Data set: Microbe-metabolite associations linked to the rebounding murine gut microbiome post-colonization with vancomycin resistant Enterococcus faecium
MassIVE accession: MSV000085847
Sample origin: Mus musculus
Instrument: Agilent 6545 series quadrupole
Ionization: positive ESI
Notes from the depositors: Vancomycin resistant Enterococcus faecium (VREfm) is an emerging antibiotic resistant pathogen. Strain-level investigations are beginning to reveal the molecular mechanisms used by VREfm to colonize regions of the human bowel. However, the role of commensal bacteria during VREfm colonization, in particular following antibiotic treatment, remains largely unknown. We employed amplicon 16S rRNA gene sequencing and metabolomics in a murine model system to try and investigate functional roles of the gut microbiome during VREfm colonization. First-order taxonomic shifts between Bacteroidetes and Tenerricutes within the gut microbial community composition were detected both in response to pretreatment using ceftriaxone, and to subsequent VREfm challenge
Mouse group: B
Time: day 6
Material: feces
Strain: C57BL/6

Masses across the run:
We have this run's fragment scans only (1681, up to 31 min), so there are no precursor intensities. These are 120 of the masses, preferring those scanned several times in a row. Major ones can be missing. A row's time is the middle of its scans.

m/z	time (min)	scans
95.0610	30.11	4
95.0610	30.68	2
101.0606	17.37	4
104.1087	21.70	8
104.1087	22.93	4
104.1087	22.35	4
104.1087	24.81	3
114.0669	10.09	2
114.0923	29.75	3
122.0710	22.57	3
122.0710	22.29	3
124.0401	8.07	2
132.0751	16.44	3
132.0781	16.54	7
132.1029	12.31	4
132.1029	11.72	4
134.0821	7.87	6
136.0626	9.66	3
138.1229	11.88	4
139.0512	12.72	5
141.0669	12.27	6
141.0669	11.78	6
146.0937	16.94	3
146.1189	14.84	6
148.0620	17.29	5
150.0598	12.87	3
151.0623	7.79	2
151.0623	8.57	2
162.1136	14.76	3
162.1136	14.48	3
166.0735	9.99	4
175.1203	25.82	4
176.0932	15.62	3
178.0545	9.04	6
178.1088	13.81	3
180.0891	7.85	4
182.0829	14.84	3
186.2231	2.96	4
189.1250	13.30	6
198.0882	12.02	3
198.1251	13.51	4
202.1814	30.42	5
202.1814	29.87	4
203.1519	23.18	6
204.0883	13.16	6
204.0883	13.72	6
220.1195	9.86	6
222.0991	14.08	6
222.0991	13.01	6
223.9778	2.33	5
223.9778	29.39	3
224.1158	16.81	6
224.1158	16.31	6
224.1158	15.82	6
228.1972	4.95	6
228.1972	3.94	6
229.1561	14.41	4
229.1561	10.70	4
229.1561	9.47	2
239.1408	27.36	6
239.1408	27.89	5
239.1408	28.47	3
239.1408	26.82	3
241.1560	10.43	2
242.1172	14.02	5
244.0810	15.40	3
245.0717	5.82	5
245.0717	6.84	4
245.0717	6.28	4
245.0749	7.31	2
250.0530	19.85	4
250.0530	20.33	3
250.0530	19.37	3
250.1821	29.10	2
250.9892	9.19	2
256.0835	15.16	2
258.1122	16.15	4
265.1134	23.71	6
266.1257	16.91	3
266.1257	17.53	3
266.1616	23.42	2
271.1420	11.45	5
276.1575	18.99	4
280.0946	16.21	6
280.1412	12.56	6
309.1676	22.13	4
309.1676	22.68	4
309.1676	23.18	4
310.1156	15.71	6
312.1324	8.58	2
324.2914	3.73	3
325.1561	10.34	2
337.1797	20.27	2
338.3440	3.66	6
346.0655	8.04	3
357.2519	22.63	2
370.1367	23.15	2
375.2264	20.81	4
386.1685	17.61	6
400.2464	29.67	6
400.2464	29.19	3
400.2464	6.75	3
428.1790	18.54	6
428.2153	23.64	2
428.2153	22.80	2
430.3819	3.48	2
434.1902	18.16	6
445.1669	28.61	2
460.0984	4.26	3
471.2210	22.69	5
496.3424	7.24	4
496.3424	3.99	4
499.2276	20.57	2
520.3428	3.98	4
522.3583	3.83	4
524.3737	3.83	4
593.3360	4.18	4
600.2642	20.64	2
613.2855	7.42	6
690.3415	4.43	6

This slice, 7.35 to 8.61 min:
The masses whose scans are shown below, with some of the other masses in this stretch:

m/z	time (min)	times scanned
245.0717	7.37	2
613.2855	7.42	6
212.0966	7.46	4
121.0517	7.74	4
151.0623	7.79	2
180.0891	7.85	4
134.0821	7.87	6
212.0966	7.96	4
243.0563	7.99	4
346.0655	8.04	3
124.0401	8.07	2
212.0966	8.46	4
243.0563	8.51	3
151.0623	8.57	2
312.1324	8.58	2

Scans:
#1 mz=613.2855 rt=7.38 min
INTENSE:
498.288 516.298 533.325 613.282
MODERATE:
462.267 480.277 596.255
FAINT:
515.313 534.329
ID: Tentatively 3-Sulfocholyltaurine, CC(CCC(=O)NCCS(=O)(=O)O)C1CCC2C3C(O)CC4CC(OS(=O)(=O)O)CCC4(C)C3CC(O)C12C or a related isomer (C26H45NO10S2, [M+NH4]+). (p = 0.52). Likely class: Steroids and steroid derivatives.
Chance of each structure for C26H45NO10S2 [M+NH4]+: 3-Sulfocholyltaurine, CC(CCC(=O)NCCS(=O)(=O)O)C1CCC2C3C(O)CC4CC(OS(=O)(=O)O)CCC4(C)C3CC(O)C12C: 0.19 | CC(CCC(=O)NCCS(=O)(=O)O)C1CCC2C3C(OS(=O)(=O)O)CC4CC(O)CCC4(C)C3CC(O)C12C: 0.10 | CC(CCC(=O)NCCS(=O)(=O)O)C1CCC2C3C(OS(=O)(=O)O)C(O)C4CC(O)CCC4(C)C3CCC12C: 0.04 | none of these: 0.67
Peak assignments: 462.267 C22H40NO9+ | 515.313 C26H47N2O6S+ | 516.298 C26H46NO7S+ | 533.325 C26H49N2O7S+ | 596.255 C26H46NO10S2+ | 613.282 precursor

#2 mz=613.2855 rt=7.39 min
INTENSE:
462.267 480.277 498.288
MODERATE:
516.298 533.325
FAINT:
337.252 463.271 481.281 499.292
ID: Tentatively 3-Sulfocholyltaurine, CC(CCC(=O)NCCS(=O)(=O)O)C1CCC2C3C(O)CC4CC(OS(=O)(=O)O)CCC4(C)C3CC(O)C12C or a related isomer (C26H45NO10S2, [M+NH4]+). (p = 0.52). Likely class: Steroids and steroid derivatives.
Chance of each structure for C26H45NO10S2 [M+NH4]+: 3-Sulfocholyltaurine, CC(CCC(=O)NCCS(=O)(=O)O)C1CCC2C3C(O)CC4CC(OS(=O)(=O)O)CCC4(C)C3CC(O)C12C: 0.20 | CC(CCC(=O)NCCS(=O)(=O)O)C1CCC2C3C(OS(=O)(=O)O)CC4CC(O)CCC4(C)C3CC(O)C12C: 0.10 | CC(CCC(=O)NCCS(=O)(=O)O)C1CCC2C3C(OS(=O)(=O)O)C(O)C4CC(O)CCC4(C)C3CCC12C: 0.04 | none of these: 0.66
Peak assignments: 462.267 C22H40NO9+ | 480.277 C22H42NO10+ | 516.298 C26H46NO7S+ | 533.325 C26H49N2O7S+

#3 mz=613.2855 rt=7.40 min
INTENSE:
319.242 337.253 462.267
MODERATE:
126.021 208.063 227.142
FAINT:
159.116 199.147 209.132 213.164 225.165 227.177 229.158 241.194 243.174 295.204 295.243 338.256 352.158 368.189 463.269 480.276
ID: Tentatively 3-Sulfocholyltaurine, CC(CCC(=O)NCCS(=O)(=O)O)C1CCC2C3C(O)CC4CC(OS(=O)(=O)O)CCC4(C)C3CC(O)C12C or a related isomer (C26H45NO10S2, [M+NH4]+). (p = 0.53). Likely class: Steroids and steroid derivatives.
Chance of each structure for C26H45NO10S2 [M+NH4]+: 3-Sulfocholyltaurine, CC(CCC(=O)NCCS(=O)(=O)O)C1CCC2C3C(O)CC4CC(OS(=O)(=O)O)CCC4(C)C3CC(O)C12C: 0.30 | CC(CCC(=O)NCCS(=O)(=O)O)C1CCC2C3C(OS(=O)(=O)O)CC4CC(O)CCC4(C)C3CC(O)C12C: 0.10 | none of these: 0.60
Peak assignments: 126.021 C2H8NO3S+ | 159.116 C12H15+ | 199.147 C15H19+ | 208.063 C7H14NO4S+ | 213.164 C16H21+ | 227.142 C16H19O+ | 241.194 C18H25+ | 462.267 C22H40NO9+

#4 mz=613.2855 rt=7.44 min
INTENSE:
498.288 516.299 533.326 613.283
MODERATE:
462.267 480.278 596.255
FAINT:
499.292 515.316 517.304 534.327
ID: Tentatively 3-Sulfocholyltaurine, CC(CCC(=O)NCCS(=O)(=O)O)C1CCC2C3C(O)CC4CC(OS(=O)(=O)O)CCC4(C)C3CC(O)C12C or a related isomer (C26H45NO10S2, [M+NH4]+). (p = 0.52). Likely class: Steroids and steroid derivatives.
Chance of each structure for C26H45NO10S2 [M+NH4]+: 3-Sulfocholyltaurine, CC(CCC(=O)NCCS(=O)(=O)O)C1CCC2C3C(O)CC4CC(OS(=O)(=O)O)CCC4(C)C3CC(O)C12C: 0.19 | CC(CCC(=O)NCCS(=O)(=O)O)C1CCC2C3C(OS(=O)(=O)O)CC4CC(O)CCC4(C)C3CC(O)C12C: 0.10 | CC(CCC(=O)NCCS(=O)(=O)O)C1CCC2C3C(OS(=O)(=O)O)C(O)C4CC(O)CCC4(C)C3CCC12C: 0.04 | none of these: 0.67
Peak assignments: 462.267 C22H40NO9+ | 515.316 C26H47N2O6S+ | 516.299 C26H46NO7S+ | 533.326 C26H49N2O7S+ | 596.255 C26H46NO10S2+ | 613.283 precursor

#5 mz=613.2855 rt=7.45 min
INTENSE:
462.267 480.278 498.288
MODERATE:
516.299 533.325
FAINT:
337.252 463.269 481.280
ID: Tentatively 3-Sulfocholyltaurine, CC(CCC(=O)NCCS(=O)(=O)O)C1CCC2C3C(O)CC4CC(OS(=O)(=O)O)CCC4(C)C3CC(O)C12C or a related isomer (C26H45NO10S2, [M+NH4]+). (p = 0.52). Likely class: Steroids and steroid derivatives.
Chance of each structure for C26H45NO10S2 [M+NH4]+: 3-Sulfocholyltaurine, CC(CCC(=O)NCCS(=O)(=O)O)C1CCC2C3C(O)CC4CC(OS(=O)(=O)O)CCC4(C)C3CC(O)C12C: 0.20 | CC(CCC(=O)NCCS(=O)(=O)O)C1CCC2C3C(OS(=O)(=O)O)CC4CC(O)CCC4(C)C3CC(O)C12C: 0.10 | CC(CCC(=O)NCCS(=O)(=O)O)C1CCC2C3C(OS(=O)(=O)O)C(O)C4CC(O)CCC4(C)C3CCC12C: 0.04 | none of these: 0.66
Peak assignments: 462.267 C22H40NO9+ | 480.278 C22H42NO10+ | 516.299 C26H46NO7S+ | 533.325 C26H49N2O7S+

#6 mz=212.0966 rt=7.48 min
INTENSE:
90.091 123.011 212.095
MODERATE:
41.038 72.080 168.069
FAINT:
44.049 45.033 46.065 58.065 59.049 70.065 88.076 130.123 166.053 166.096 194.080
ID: Composition C7H18NO4S+; not identified further. (p = 1.00).
Peak assignments: 41.038 C3H5+ | 45.033 C2H5O+ | 46.065 C2H8N+ | 58.065 C3H8N+ | 59.049 C3H7O+ | 72.080 C4H10N+ | 88.076 C4H10NO+ | 90.091 C4H12NO+ | 123.011 C3H7O3S+ | 166.053 C5H12NO3S+ | 168.069 C5H14NO3S+ | 212.095 precursor

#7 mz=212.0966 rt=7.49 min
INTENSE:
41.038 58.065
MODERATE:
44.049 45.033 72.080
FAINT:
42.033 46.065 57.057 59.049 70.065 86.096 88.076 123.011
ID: Likely C[N+](C)(CCO)CCCS(=O)(=O)[O-] (C7H18NO4S, [M]+). (p = 0.81). Likely class: Organic sulfonic acids and derivatives.
Chance of each structure for C7H17NO4S [M]+: C[N+](C)(CCO)CCCS(=O)(=O)[O-]: 0.81 | none of these: 0.19
Peak assignments: 41.038 C3H5+ | 42.033 C2H4N+ | 44.049 C2H6N+ | 45.033 C2H5O+ | 46.065 C2H8N+ | 58.065 C3H8N+ dimethyliminium | 59.049 C3H7O+ | 72.080 C4H10N+ | 88.076 C4H10NO+

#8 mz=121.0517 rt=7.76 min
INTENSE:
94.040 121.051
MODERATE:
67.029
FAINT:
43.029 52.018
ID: Likely Purine, c1ncc2nc[nH]c2n1 (C5H4N4, [M+H]+). (p = 0.86).
Chance of each structure for C5H4N4 [M+H]+: Purine, c1ncc2nc[nH]c2n1: 0.86 | none of these: 0.14
Peak assignments: 52.018 C3H2N+ | 67.029 C3H3N2+ | 94.040 C4H4N3+ | 121.051 precursor

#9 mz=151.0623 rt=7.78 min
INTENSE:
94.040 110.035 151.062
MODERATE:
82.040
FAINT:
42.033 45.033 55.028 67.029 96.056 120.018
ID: Composition C6H7N4O+; not identified further. (p = 1.00). Likely class: Imidazopyrimidines.
Peak assignments: 45.033 C2H5O+ | 55.028 C2H3N2+ | 82.040 C3H4N3+ | 94.040 C4H4N3+ | 110.035 C4H4N3O+ | 151.062 precursor

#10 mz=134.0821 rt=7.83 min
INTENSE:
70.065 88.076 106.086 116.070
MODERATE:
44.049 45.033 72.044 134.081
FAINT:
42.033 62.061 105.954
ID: [M+H]+, C5H11NO3, OCCN(C=O)CCO, N,N-Bis(2-hydroxyethyl)formamide [level 2].
Peak assignments: 42.033 C2H4N+ | 44.049 C2H6N+ | 45.033 C2H5O+ | 62.061 C2H8NO+ | 70.065 C4H8N+ | 72.044 C3H6NO+ | 88.076 C4H10NO+ | 106.086 C4H12NO2+ | 116.070 C5H10NO2+ | 134.081 precursor

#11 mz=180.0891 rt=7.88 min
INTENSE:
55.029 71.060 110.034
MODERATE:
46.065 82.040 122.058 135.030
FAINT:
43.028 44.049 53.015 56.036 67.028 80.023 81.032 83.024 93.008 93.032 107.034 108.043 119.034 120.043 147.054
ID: C7H10N5O+; most likely C7H9N5O as [M+H]+. No structure assigned. (p = 1.00). Likely class: Imidazopyrimidines.
Chance of each structure for C7H9N5O [M+H]+: CN(C)c1nc2nc[nH]c2c(=O)[nH]1: 0.56 | 8-(dimethylamino)-3,7-dihydropurin-2-one, CN(C)c1nc2[nH]c(=O)ncc2[nH]1: 0.04 | none of these: 0.40
Peak assignments: 55.029 C2H3N2+ | 67.028 C3H3N2+ | 71.060 C3H7N2+ | 80.023 C3H2N3+ | 82.040 C3H4N3+ | 93.008 C4HN2O+ | 110.034 C4H4N3O+ | 122.058 C5H6N4+• | 135.030 C5H3N4O+

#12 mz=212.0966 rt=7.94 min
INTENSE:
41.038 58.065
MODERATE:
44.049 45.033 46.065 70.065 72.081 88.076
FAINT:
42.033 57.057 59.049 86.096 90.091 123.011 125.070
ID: Likely C[N+](C)(CCO)CCCS(=O)(=O)[O-] (C7H18NO4S, [M]+). (p = 0.81). Likely class: Organic sulfonic acids and derivatives.
Chance of each structure for C7H17NO4S [M]+: C[N+](C)(CCO)CCCS(=O)(=O)[O-]: 0.81 | none of these: 0.19
Peak assignments: 41.038 C3H5+ | 42.033 C2H4N+ | 44.049 C2H6N+ | 45.033 C2H5O+ | 46.065 C2H8N+ | 58.065 C3H8N+ dimethyliminium | 59.049 C3H7O+ | 70.065 C4H8N+ | 72.081 C4H10N+ | 88.076 C4H10NO+ | 123.011 C3H7O3S+

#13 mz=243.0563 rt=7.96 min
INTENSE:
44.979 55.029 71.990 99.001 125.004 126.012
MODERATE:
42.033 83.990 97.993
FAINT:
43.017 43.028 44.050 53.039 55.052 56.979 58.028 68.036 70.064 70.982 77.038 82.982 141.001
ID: [M+H]+ of C8H10N4O3S; best candidate, uncertain: CON=C(C(=O)NCC=O)c1csc(N)n1. (p = 0.68). Likely class: Azoles.
Chance of each structure for C8H10N4O3S [M+H]+: CON=C(C(=O)NCC=O)c1csc(N)n1: 0.68 | none of these: 0.32
Peak assignments: 42.033 C2H4N+ | 44.979 CHS+ | 55.029 C2H3N2+ | 70.064 C4H8N+ | 71.990 C2H2NS+ | 83.990 C3H2NS+ | 97.993 C3H2N2S+• | 99.001 C3H3N2S+ | 125.004 C4H3N3S+• | 126.012 C4H4N3S+

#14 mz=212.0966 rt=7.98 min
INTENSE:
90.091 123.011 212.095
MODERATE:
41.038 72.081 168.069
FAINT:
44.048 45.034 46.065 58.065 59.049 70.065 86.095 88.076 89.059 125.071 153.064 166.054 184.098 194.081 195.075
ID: Composition C7H18NO4S+; not identified further. (p = 1.00). Likely class: Organic sulfonic acids and derivatives.
Peak assignments: 41.038 C3H5+ | 45.034 C2H5O+ | 46.065 C2H8N+ | 58.065 C3H8N+ | 59.049 C3H7O+ | 70.065 C4H8N+ | 72.081 C4H10N+ | 88.076 C4H10NO+ | 90.091 C4H12NO+ | 123.011 C3H7O3S+ | 168.069 C5H14NO3S+ | 212.095 precursor

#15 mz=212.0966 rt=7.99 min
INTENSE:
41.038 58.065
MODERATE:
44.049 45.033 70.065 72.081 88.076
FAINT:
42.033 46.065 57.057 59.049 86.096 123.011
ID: Likely C[N+](C)(CCO)CCCS(=O)(=O)[O-] (C7H18NO4S, [M]+). (p = 0.81). Likely class: Organic sulfonic acids and derivatives.
Chance of each structure for C7H17NO4S [M]+: C[N+](C)(CCO)CCCS(=O)(=O)[O-]: 0.81 | none of these: 0.19
Peak assignments: 41.038 C3H5+ | 42.033 C2H4N+ | 44.049 C2H6N+ | 45.033 C2H5O+ | 46.065 C2H8N+ | 58.065 C3H8N+ dimethyliminium | 59.049 C3H7O+ | 70.065 C4H8N+ | 72.081 C4H10N+ | 88.076 C4H10NO+

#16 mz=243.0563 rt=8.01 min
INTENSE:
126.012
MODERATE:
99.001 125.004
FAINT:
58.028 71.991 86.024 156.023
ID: Likely CON=C(C(=O)NCC=O)c1csc(N)n1 (C8H10N4O3S, [M+H]+). (p = 0.72). Likely class: Azoles.
Chance of each structure for C8H10N4O3S [M+H]+: CON=C(C(=O)NCC=O)c1csc(N)n1: 0.72 | none of these: 0.28
Peak assignments: 58.028 C2H4NO+ | 99.001 C3H3N2S+ | 125.004 C4H3N3S+• | 126.012 C4H4N3S+

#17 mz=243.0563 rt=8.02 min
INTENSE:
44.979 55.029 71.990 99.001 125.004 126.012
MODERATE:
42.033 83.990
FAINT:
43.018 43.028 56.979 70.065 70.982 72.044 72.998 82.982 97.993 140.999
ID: [M+H]+ of C8H10N4O3S; best candidate, uncertain: CON=C(C(=O)NCC=O)c1csc(N)n1. (p = 0.68). Likely class: Azoles.
Chance of each structure for C8H10N4O3S [M+H]+: CON=C(C(=O)NCC=O)c1csc(N)n1: 0.68 | none of these: 0.32
Peak assignments: 42.033 C2H4N+ | 44.979 CHS+ | 55.029 C2H3N2+ | 56.979 C2HS+ | 70.065 C4H8N+ | 71.990 C2H2NS+ | 83.990 C3H2NS+ | 99.001 C3H3N2S+ | 125.004 C4H3N3S+• | 126.012 C4H4N3S+

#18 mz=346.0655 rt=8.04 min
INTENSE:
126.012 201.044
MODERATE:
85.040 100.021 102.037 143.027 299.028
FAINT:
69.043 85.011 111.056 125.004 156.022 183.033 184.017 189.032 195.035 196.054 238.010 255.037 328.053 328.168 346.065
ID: C11H16N5O4S2+; most likely C11H15N5O4S2 as [M+H]+. No structure assigned. (p = 0.96). Likely class: Carboxylic acids and derivatives.
Chance of each structure for C11H15N5O4S2 [M+H]+: CON=C(C(=O)NCC1NC(C(=O)O)CS1)c1csc(N)n1 (in silico): 0.18 | none of these: 0.82
Peak assignments: 85.011 C4H5S+ | 85.040 C3H5N2O+ | 100.021 C4H6NS+ | 102.037 C4H8NS+ | 111.056 C5H7N2O+ | 126.012 C4H4N3S+ | 143.027 C5H7N2OS+ | 156.022 C5H6N3OS+ | 196.054 C8H10N3OS+ | 201.044 C6H9N4O2S+ | 255.037 C9H11N4OS2+ | 346.065 precursor

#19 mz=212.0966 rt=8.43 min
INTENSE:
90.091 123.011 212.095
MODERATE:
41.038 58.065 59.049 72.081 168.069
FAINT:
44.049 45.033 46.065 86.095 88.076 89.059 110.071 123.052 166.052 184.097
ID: Composition C7H18NO4S+; not identified further. (p = 1.00). Likely class: Organic sulfonic acids and derivatives.
Peak assignments: 41.038 C3H5+ | 45.033 C2H5O+ | 46.065 C2H8N+ | 58.065 C3H8N+ | 59.049 C3H7O+ | 72.081 C4H10N+ | 88.076 C4H10NO+ | 90.091 C4H12NO+ | 123.011 C3H7O3S+ | 168.069 C5H14NO3S+ | 212.095 precursor

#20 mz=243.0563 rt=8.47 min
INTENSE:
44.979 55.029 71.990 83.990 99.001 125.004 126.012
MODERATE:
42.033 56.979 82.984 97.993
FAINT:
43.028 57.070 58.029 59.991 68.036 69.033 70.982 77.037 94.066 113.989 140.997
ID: [M+H]+ of C8H10N4O3S; best candidate, uncertain: CON=C(C(=O)NCC=O)c1csc(N)n1. (p = 0.68).
Chance of each structure for C8H10N4O3S [M+H]+: CON=C(C(=O)NCC=O)c1csc(N)n1: 0.68 | none of these: 0.32
Peak assignments: 42.033 C2H4N+ | 44.979 CHS+ | 55.029 C2H3N2+ | 56.979 C2HS+ | 58.029 C2H4NO+ | 71.990 C2H2NS+ | 83.990 C3H2NS+ | 97.993 C3H2N2S+• | 99.001 C3H3N2S+ | 125.004 C4H3N3S+• | 126.012 C4H4N3S+

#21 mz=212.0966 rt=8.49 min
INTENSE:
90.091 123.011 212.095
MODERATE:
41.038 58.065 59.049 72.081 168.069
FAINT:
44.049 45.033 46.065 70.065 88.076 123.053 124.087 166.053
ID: Composition C7H18NO4S+; not identified further. (p = 1.00). Likely class: Organic sulfonic acids and derivatives.
Peak assignments: 41.038 C3H5+ | 44.049 C2H6N+ | 45.033 C2H5O+ | 46.065 C2H8N+ | 58.065 C3H8N+ | 59.049 C3H7O+ | 72.081 C4H10N+ | 88.076 C4H10NO+ | 90.091 C4H12NO+ | 123.011 C3H7O3S+ | 168.069 C5H14NO3S+ | 212.095 precursor

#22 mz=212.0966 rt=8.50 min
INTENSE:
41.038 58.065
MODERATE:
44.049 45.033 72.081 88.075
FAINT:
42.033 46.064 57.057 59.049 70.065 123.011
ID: Likely C[N+](C)(CCO)CCCS(=O)(=O)[O-] (C7H18NO4S, [M]+). (p = 0.81). Likely class: Organic sulfonic acids and derivatives.
Chance of each structure for C7H17NO4S [M]+: C[N+](C)(CCO)CCCS(=O)(=O)[O-]: 0.81 | none of these: 0.19
Peak assignments: 41.038 C3H5+ | 44.049 C2H6N+ | 45.033 C2H5O+ | 46.064 C2H8N+ | 58.065 C3H8N+ dimethyliminium | 59.049 C3H7O+ | 70.065 C4H8N+ | 72.081 C4H10N+ | 88.075 C4H10NO+ | 123.011 C3H7O3S+

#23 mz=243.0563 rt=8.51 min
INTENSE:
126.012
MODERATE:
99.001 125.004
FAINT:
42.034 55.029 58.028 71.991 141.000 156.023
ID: Likely CON=C(C(=O)NCC=O)c1csc(N)n1 (C8H10N4O3S, [M+H]+). (p = 0.72). Likely class: Azoles.
Chance of each structure for C8H10N4O3S [M+H]+: CON=C(C(=O)NCC=O)c1csc(N)n1: 0.72 | none of these: 0.28
Peak assignments: 99.001 C3H3N2S+ | 125.004 C4H3N3S+• | 126.012 C4H4N3S+

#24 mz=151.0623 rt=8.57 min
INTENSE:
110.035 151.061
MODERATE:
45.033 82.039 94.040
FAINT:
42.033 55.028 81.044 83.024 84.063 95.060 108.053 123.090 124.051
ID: Composition C6H7N4O+; not identified further. (p = 1.00). Likely class: Imidazopyrimidines.
Peak assignments: 42.033 C2H4N+ | 45.033 C2H5O+ | 55.028 C2H3N2+ | 81.044 C4H5N2+ | 82.039 C3H4N3+ | 94.040 C4H4N3+ | 95.060 C5H7N2+ | 110.035 C4H4N3O+ | 151.061 precursor

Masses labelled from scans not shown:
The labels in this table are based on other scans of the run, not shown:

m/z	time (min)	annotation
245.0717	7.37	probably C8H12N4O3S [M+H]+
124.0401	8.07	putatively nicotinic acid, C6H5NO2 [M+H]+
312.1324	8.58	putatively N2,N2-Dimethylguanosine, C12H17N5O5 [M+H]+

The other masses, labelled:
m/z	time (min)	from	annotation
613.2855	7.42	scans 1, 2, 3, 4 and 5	tentatively 3-Sulfocholyltaurine or an isomer, C26H45NO10S2 [M+NH4]+
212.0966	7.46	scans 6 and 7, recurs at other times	likely C[N+](C)(CCO)CCCS(=O)(=O)[O-], C7H18NO4S [M]+, usually a lab contaminant (perhaps background, or a peak's tail)
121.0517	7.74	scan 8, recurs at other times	likely Purine, C5H4N4 [M+H]+ (perhaps background, or a peak's tail)
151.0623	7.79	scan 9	C6H7N4O+
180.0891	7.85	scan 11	probably C7H9N5O [M+H]+
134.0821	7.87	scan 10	putatively N,N-Bis(2-hydroxyethyl)formamide, C5H11NO3 [M+H]+, usually a lab contaminant
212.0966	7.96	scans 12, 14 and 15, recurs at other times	likely C[N+](C)(CCO)CCCS(=O)(=O)[O-], C7H18NO4S [M]+, usually a lab contaminant (perhaps background, or a peak's tail)
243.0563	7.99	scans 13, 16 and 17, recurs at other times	likely CON=C(C(=O)NCC=O)c1csc(N)n1, C8H10N4O3S [M+H]+ (perhaps background, or a peak's tail)
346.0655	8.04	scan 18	probably C11H15N5O4S2 [M+H]+
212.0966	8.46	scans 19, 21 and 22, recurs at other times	likely C[N+](C)(CCO)CCCS(=O)(=O)[O-], C7H18NO4S [M]+, usually a lab contaminant (perhaps background, or a peak's tail)
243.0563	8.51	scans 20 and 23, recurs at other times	likely CON=C(C(=O)NCC=O)c1csc(N)n1, C8H10N4O3S [M+H]+ (perhaps background, or a peak's tail)
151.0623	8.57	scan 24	C6H7N4O+